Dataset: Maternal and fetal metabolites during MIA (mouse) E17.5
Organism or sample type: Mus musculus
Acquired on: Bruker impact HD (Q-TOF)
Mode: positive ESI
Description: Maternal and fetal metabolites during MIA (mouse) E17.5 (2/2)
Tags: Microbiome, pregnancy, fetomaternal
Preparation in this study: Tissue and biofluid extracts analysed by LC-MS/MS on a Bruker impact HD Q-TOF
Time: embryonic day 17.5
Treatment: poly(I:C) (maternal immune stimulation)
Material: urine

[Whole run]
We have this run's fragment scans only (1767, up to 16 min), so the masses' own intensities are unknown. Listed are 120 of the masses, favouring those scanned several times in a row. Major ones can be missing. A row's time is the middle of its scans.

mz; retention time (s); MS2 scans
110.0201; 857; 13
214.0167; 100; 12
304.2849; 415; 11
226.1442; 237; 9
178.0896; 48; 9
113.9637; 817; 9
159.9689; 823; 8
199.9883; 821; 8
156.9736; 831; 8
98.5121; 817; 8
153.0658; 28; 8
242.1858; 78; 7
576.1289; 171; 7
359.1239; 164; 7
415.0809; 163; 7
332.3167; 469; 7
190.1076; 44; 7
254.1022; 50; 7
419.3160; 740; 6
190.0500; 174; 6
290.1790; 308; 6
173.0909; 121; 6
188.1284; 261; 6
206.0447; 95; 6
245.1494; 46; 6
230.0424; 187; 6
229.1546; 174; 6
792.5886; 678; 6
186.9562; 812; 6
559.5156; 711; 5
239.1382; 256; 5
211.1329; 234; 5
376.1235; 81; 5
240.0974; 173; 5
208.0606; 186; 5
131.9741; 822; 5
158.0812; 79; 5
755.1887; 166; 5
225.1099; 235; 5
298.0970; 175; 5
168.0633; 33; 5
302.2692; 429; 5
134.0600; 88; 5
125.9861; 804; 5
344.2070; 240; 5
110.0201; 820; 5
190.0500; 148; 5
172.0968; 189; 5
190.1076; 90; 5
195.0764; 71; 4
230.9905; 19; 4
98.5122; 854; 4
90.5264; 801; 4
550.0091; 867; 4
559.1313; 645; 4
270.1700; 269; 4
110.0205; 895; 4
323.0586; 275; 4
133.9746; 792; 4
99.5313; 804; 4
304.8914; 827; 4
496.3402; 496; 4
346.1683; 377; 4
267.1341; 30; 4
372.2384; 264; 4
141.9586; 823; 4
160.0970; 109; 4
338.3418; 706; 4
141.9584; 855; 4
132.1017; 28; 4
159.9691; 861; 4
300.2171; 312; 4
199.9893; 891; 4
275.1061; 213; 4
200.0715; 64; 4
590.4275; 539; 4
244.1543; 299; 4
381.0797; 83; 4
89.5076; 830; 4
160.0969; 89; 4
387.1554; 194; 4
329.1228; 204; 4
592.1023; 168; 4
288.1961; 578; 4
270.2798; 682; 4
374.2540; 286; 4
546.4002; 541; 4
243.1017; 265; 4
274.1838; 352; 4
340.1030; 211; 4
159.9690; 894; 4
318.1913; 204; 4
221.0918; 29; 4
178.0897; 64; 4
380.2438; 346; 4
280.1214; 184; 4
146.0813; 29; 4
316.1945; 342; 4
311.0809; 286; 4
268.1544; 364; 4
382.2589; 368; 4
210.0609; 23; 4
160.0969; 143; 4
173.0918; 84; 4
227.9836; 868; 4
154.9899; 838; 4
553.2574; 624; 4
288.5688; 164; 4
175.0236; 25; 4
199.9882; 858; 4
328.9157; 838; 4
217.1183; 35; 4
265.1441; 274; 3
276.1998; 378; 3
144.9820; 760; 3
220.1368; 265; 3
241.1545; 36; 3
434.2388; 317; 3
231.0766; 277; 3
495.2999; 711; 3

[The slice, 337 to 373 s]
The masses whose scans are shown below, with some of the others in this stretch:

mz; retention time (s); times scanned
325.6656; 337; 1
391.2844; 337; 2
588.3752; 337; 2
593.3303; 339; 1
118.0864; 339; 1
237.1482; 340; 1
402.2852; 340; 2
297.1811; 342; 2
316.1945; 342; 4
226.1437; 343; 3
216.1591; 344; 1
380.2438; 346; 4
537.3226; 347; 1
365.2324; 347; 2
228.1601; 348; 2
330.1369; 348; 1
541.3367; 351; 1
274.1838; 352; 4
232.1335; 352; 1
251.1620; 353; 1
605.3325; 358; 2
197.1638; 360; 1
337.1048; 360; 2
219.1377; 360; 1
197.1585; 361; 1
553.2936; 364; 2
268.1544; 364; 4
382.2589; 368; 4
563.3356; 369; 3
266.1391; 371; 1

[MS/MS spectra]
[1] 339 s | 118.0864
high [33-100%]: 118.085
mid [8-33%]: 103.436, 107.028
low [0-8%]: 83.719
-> Tentative composition C5H12NO2+. A better scan would help confirm this.

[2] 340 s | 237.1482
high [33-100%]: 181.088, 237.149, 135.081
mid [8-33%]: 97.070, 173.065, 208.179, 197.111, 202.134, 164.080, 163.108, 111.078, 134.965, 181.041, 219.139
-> Tentative composition C14H21O3+. This spectrum alone may not be enough to confirm it. Much of the strong signal is not assigned to this ion.

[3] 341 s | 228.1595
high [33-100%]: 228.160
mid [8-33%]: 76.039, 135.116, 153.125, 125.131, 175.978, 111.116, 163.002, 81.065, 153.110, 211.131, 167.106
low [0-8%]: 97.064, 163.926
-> C12H22NO3+; most likely C12H21NO3 as [M+H]+. No structure assigned.

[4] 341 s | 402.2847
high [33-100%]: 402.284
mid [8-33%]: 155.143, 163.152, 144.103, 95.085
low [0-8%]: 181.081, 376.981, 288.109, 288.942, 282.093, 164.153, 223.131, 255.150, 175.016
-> Low-mass fragments fit 144.103 C7H14NO2+, 95.085 C7H11+.

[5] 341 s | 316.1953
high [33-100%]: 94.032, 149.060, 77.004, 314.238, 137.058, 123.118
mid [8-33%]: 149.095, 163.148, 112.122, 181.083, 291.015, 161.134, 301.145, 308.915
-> Low-mass fragments fit 163.148 C12H19+, 123.118 C9H15+.

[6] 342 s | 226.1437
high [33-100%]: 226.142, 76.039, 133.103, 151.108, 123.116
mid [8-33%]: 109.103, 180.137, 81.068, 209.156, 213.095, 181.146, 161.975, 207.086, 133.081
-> Mass differences fit CH2O2 to 180.137. Low-mass fragments fit 76.039 C2H6NO2+.

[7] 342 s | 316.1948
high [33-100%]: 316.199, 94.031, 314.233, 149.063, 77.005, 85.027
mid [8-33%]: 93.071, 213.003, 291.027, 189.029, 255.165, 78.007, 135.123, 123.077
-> Unassigned.

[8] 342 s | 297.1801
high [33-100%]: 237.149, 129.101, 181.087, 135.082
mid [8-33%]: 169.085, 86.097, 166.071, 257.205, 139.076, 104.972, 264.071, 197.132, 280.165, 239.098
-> Tentative composition C15H25N2O4+. (p = 0.54).
Assigned peaks: 237.149 = C14H21O3+ loss of CH4N2O; 181.087 = C10H13O3+; 169.085 = C9H13O3+; 139.076 = C8H11O2+; 129.101 = C6H13N2O+; 86.097 = C5H12N+

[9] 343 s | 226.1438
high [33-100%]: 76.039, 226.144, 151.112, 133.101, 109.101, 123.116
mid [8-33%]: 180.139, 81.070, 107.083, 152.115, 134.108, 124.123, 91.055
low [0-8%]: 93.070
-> Ion formula C12H20NO3+; adduct and structure open. (p = 1.00).
Assigned peaks: 226.144 = C12H20NO3+ precursor; 180.139 = C11H18NO+ loss of CH2O2; 151.112 = C10H15O+ loss of C2H5NO2; 133.101 = C10H13+ loss of C2H7NO3; 123.116 = C9H15+; 109.101 = C8H13+; 93.070 = C7H9+; 91.055 = C7H7+; 81.070 = C6H9+; 76.039 = C2H6NO2+

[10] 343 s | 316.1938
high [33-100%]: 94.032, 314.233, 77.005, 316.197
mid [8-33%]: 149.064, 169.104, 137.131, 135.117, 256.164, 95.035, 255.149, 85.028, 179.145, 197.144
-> Low-mass fragments fit 135.117 C10H15+.

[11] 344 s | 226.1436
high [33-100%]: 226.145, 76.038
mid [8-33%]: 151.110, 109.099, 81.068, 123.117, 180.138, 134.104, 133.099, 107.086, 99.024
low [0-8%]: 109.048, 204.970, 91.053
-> C12H20NO3+; most likely C12H19NO3 as [M+H]+. No structure assigned. (p = 0.81).
Assigned peaks: 226.145 = C12H20NO3+ precursor; 180.138 = C11H18NO+ loss of CH2O2; 123.117 = C9H15+; 107.086 = C8H11+; 91.053 = C7H7+; 76.038 = C2H6NO2+

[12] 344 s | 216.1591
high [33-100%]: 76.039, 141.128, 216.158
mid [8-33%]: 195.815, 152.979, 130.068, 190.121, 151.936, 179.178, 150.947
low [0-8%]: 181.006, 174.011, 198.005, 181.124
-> C11H22NO3+; most likely C11H21NO3 as [M+H]+. No structure assigned. (p = 0.85).
Assigned peaks: 216.158 = C11H22NO3+ precursor; 181.124 = C11H17O2+ loss of H2O + NH3; 141.128 = C9H17O+ loss of C2H5NO2; 76.039 = C2H6NO2+
Candidates for C11H21NO3 [M+H]+, with the chance of each: N-Nonanoylglycine, CCCCCCCCC(=O)NCC(=O)O 13%; 2-(7-methyloctanoylamino)acetic acid, CC(C)CCCCCC(=O)NCC(=O)O (in silico) 4%; CCC(C)CCCCC(=O)NCC(=O)O (in silico) 3%; other 80%

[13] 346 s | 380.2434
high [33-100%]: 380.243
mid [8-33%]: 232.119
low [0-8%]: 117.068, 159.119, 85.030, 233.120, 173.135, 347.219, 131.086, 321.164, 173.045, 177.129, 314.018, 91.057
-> Low-mass fragments fit 131.086 C10H11+, 85.030 C4H5O2+.

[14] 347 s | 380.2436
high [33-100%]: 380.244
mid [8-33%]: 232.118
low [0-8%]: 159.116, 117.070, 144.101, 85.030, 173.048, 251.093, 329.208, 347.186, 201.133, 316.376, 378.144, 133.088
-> Candidate ion formulas, none certain: C21H34NO5+ 0.60. Under C21H34NO5+: assigned product ions: 251.093 C13H15O5+, 232.118 C10H18NO5+, 159.116 C12H15+, 117.070 C9H9+, 85.030 C4H5O2+.

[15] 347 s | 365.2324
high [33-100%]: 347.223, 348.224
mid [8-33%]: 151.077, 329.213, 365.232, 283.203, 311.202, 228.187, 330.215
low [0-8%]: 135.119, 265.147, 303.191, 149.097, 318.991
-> [M+H]+ of C21H32O5; best candidate, uncertain: Tetrahydrocortisone, CC12CCC(O)CC1CCC1C2C(=O)CC2(C)C1CCC2(O)C(=O)CO. (p = 0.56). Class: Steroids and steroid derivatives.
Assigned peaks: 365.232 = C21H33O5+ precursor; 347.223 = C21H31O4+ loss of H2O; 329.213 = C21H29O3+ loss of 2 H2O; 311.202 = C21H27O2+ loss of 3 H2O; 151.077 = C9H11O2+; 149.097 = C10H13O+
Candidates for C21H32O5 [M+H]+, with the chance of each: Tetrahydrocortisone, CC12CCC(O)CC1CCC1C2C(=O)CC2(C)C1CCC2(O)C(=O)CO 56%; CC(O)C1CCC2(O)C3=CC(=O)C4CC(O)C(O)CC4(C)C3CCC12C 18%; CC(O)C1CCC(=O)C23CC(=O)C4CC(O)C(O)CC4(C)C2CCC13C 3%; other 23%

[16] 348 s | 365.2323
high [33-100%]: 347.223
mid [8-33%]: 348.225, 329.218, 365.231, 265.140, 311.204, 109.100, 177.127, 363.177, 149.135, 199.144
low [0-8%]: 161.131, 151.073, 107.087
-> [M+H]+ of C21H32O5; best candidate, uncertain: Tetrahydrocortisone, CC12CCC(O)CC1CCC1C2C(=O)CC2(C)C1CCC2(O)C(=O)CO. (p = 0.62).
Assigned peaks: 365.231 = C21H33O5+ precursor; 347.223 = C21H31O4+ loss of H2O; 177.127 = C12H17O+; 161.131 = C12H17+; 107.087 = C8H11+
Candidates for C21H32O5 [M+H]+, with the chance of each: Tetrahydrocortisone, CC12CCC(O)CC1CCC1C2C(=O)CC2(C)C1CCC2(O)C(=O)CO 62%; other 38%

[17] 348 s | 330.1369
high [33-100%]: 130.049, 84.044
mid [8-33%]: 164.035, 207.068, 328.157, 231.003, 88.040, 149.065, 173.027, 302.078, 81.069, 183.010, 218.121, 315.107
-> Tentative composition C15H24NO5S+. (p = 0.85).
Assigned peaks: 218.121 = C10H20NO2S+; 207.068 = C8H15O4S+; 183.010 = C8H7O3S+; 173.027 = C7H9O3S+; 164.035 = C8H6NO3+; 130.049 = C5H8NO3+; 88.040 = C3H6NO2+; 84.044 = C4H6NO+; 81.069 = C6H9+

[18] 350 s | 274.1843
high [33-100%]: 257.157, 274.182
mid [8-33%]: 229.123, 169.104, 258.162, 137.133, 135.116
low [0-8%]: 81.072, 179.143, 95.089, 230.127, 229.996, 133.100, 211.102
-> Tentative composition C14H28NO2S+. (p = 0.61).
Assigned peaks: 274.182 = C14H28NO2S+ precursor; 257.157 = C14H25O2S+ loss of NH3; 179.143 = C12H19O+; 169.104 = C10H17S+; 137.133 = C10H17+; 135.116 = C10H15+; 133.100 = C10H13+

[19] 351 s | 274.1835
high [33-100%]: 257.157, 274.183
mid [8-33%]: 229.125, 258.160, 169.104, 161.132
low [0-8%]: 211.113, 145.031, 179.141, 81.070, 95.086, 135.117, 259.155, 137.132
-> Tentative composition C14H28NO2S+. (p = 0.61).
Assigned peaks: 274.183 = C14H28NO2S+ precursor; 257.157 = C14H25O2S+ loss of NH3; 229.125 = C12H21O2S+ loss of C2H7N; 169.104 = C10H17S+; 161.132 = C12H17+; 145.031 = C6H9O2S+; 95.086 = C7H11+; 81.070 = C6H9+

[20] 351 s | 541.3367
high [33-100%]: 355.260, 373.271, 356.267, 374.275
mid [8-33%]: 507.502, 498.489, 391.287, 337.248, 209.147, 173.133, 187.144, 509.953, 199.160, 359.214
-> Ion formula C29H49O9+; adduct and structure open. Much of the strong signal is not assigned to this ion.

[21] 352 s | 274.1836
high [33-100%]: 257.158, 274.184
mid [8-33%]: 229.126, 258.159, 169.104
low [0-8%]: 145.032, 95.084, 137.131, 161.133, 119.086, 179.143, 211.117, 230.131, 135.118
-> Tentative composition C14H28NO2S+. (p = 0.61).
Assigned peaks: 274.184 = C14H28NO2S+ precursor; 257.158 = C14H25O2S+ loss of NH3; 229.126 = C12H21O2S+ loss of C2H7N; 169.104 = C10H17S+; 161.133 = C12H17+; 145.032 = C6H9O2S+; 119.086 = C9H11+; 95.084 = C7H11+

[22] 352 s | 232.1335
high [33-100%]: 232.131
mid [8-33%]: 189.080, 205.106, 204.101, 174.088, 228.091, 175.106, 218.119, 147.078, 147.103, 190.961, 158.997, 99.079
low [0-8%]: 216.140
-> Tentative composition C14H18NO2+.

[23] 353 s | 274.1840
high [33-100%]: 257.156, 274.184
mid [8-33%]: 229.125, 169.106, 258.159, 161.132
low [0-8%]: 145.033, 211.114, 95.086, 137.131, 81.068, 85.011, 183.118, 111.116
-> Tentative composition C14H28NO2S+. (p = 0.61).
Assigned peaks: 274.184 = C14H28NO2S+ precursor; 257.156 = C14H25O2S+ loss of NH3; 229.125 = C12H21O2S+ loss of C2H7N; 211.114 = C12H19OS+; 169.106 = C10H17S+; 161.132 = C12H17+; 145.033 = C6H9O2S+; 95.086 = C7H11+

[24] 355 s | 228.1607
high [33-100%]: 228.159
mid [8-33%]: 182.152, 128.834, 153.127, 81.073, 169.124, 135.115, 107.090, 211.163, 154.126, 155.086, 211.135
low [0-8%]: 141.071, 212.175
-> Tentative composition C12H22NO3+.

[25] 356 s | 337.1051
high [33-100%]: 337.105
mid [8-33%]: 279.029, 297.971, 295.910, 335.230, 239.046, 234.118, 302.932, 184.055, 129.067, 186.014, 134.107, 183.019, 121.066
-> Tentative composition C18H18NaO5+. Much of the strong signal is not assigned to this ion.

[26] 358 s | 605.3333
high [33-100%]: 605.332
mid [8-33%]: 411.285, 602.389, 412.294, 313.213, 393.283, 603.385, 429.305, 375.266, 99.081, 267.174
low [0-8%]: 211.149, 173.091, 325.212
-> Tentative composition C33H49O10+.

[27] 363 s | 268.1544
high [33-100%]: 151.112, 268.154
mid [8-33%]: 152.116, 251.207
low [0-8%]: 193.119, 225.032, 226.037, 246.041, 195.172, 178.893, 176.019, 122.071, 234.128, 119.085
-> Tentative composition C14H22NO4+. A better scan would help confirm this. (p = 0.82).
Assigned peaks: 268.154 = C14H22NO4+ precursor; 151.112 = C10H15O+

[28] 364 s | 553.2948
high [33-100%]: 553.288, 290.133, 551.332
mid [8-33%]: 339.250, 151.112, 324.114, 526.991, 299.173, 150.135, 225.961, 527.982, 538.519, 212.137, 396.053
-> No confident match or formula.

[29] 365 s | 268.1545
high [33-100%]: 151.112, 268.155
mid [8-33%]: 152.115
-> Tentative composition C14H22NO4+. A better scan would help confirm this. (p = 0.76).
Assigned peaks: 268.155 = C14H22NO4+ precursor; 151.112 = C10H15O+

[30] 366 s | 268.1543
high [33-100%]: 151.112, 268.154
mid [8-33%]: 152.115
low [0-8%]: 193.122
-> Tentative composition C14H22NO4+. A better scan would help confirm this. (p = 0.71).
Assigned peaks: 193.122 = C12H17O2+ loss of C2H5NO2; 151.112 = C10H15O+

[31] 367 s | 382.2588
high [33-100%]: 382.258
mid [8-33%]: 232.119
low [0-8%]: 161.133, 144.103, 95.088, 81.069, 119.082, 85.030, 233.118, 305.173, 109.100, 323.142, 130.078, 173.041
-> Tentative composition C21H36NO5+. (p = 0.57).
Assigned peaks: 382.258 = C21H36NO5+ precursor; 305.173 = C18H25O4+; 232.119 = C10H18NO5+; 161.133 = C12H17+; 144.103 = C7H14NO2+; 109.100 = C8H13+; 81.069 = C6H9+

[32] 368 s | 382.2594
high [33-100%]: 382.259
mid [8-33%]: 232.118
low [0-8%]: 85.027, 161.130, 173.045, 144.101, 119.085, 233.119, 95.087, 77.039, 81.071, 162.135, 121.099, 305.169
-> C21H36NO5+; most likely C21H35NO5 as [M+H]+. No structure assigned. (p = 0.72).
Assigned peaks: 382.259 = C21H36NO5+ precursor; 232.118 = C10H18NO5+; 173.045 = C7H9O5+; 144.101 = C7H14NO2+; 119.085 = C9H11+; 95.087 = C7H11+; 85.027 = C4H5O2+; 77.039 = C6H5+

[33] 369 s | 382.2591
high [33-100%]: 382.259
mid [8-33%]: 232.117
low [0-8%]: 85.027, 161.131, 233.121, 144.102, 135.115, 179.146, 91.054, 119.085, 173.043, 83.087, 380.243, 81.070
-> C21H36NO5+; most likely C21H35NO5 as [M+H]+. No structure assigned. (p = 0.74).
Assigned peaks: 382.259 = C21H36NO5+ precursor; 232.117 = C10H18NO5+; 173.043 = C7H9O5+; 161.131 = C12H17+; 144.102 = C7H14NO2+; 119.085 = C9H11+; 91.054 = C7H7+; 85.027 = C4H5O2+

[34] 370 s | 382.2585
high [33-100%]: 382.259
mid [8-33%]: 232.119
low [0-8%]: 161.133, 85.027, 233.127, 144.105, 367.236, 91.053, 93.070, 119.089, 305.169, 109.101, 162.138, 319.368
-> C21H36NO5+; most likely C21H35NO5 as [M+H]+. No structure assigned. A better scan would help confirm this. (p = 0.73).
Assigned peaks: 382.259 = C21H36NO5+ precursor; 232.119 = C10H18NO5+; 161.133 = C12H17+; 109.101 = C8H13+; 93.070 = C7H9+; 91.053 = C7H7+

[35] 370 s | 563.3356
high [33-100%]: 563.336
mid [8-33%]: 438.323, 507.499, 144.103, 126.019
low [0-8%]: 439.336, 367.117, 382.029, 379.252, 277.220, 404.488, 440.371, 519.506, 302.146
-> Low-mass fragments fit 144.103 C7H14NO2+, 126.019 C5H4NO3+.

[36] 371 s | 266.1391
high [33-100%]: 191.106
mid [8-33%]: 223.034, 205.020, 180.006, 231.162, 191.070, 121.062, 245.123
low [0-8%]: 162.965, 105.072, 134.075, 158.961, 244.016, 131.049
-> Tentative composition C14H20NO4+. (p = 0.68).
Assigned peaks: 191.106 = C12H15O2+ loss of C2H5NO2; 191.070 = C11H11O3+ loss of C3H9NO; 131.049 = C9H7O+

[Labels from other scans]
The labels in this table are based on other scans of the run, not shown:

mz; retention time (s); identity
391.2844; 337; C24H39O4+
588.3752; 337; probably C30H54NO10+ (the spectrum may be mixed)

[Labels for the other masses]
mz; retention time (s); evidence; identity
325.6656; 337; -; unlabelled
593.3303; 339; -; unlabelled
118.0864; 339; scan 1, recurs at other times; tentatively C5H12NO2+ (perhaps background, or a peak's tail)
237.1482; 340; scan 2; tentatively C14H21O3+ (the spectrum may be mixed)
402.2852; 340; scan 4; unlabelled
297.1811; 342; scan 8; tentatively C15H25N2O4+
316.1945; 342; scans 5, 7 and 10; unlabelled
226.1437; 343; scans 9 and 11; probably C12H19NO3 [M+H]+
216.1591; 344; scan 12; probably C11H21NO3 [M+H]+
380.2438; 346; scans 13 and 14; unlabelled
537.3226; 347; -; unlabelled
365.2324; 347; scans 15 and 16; tentatively Tetrahydrocortisone, C21H32O5 [M+H]+
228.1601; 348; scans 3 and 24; probably C12H21NO3 [M+H]+
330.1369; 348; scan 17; tentatively C15H24NO5S+
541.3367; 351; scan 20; probably C29H49O9+ (the spectrum may be mixed)
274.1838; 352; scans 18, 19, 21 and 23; tentatively C14H28NO2S+
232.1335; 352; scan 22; tentatively C14H18NO2+
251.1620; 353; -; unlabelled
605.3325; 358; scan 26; tentatively C33H49O10+
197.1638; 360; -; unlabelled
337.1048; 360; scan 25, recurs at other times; tentatively C18H18NaO5+ (the spectrum may be mixed) (perhaps background, or a peak's tail)
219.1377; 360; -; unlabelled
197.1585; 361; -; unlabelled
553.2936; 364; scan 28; unlabelled
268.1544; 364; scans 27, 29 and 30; tentatively C14H22NO4+
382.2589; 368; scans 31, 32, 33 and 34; probably C21H35NO5 [M+H]+
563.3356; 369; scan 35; unlabelled
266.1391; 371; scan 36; tentatively C14H20NO4+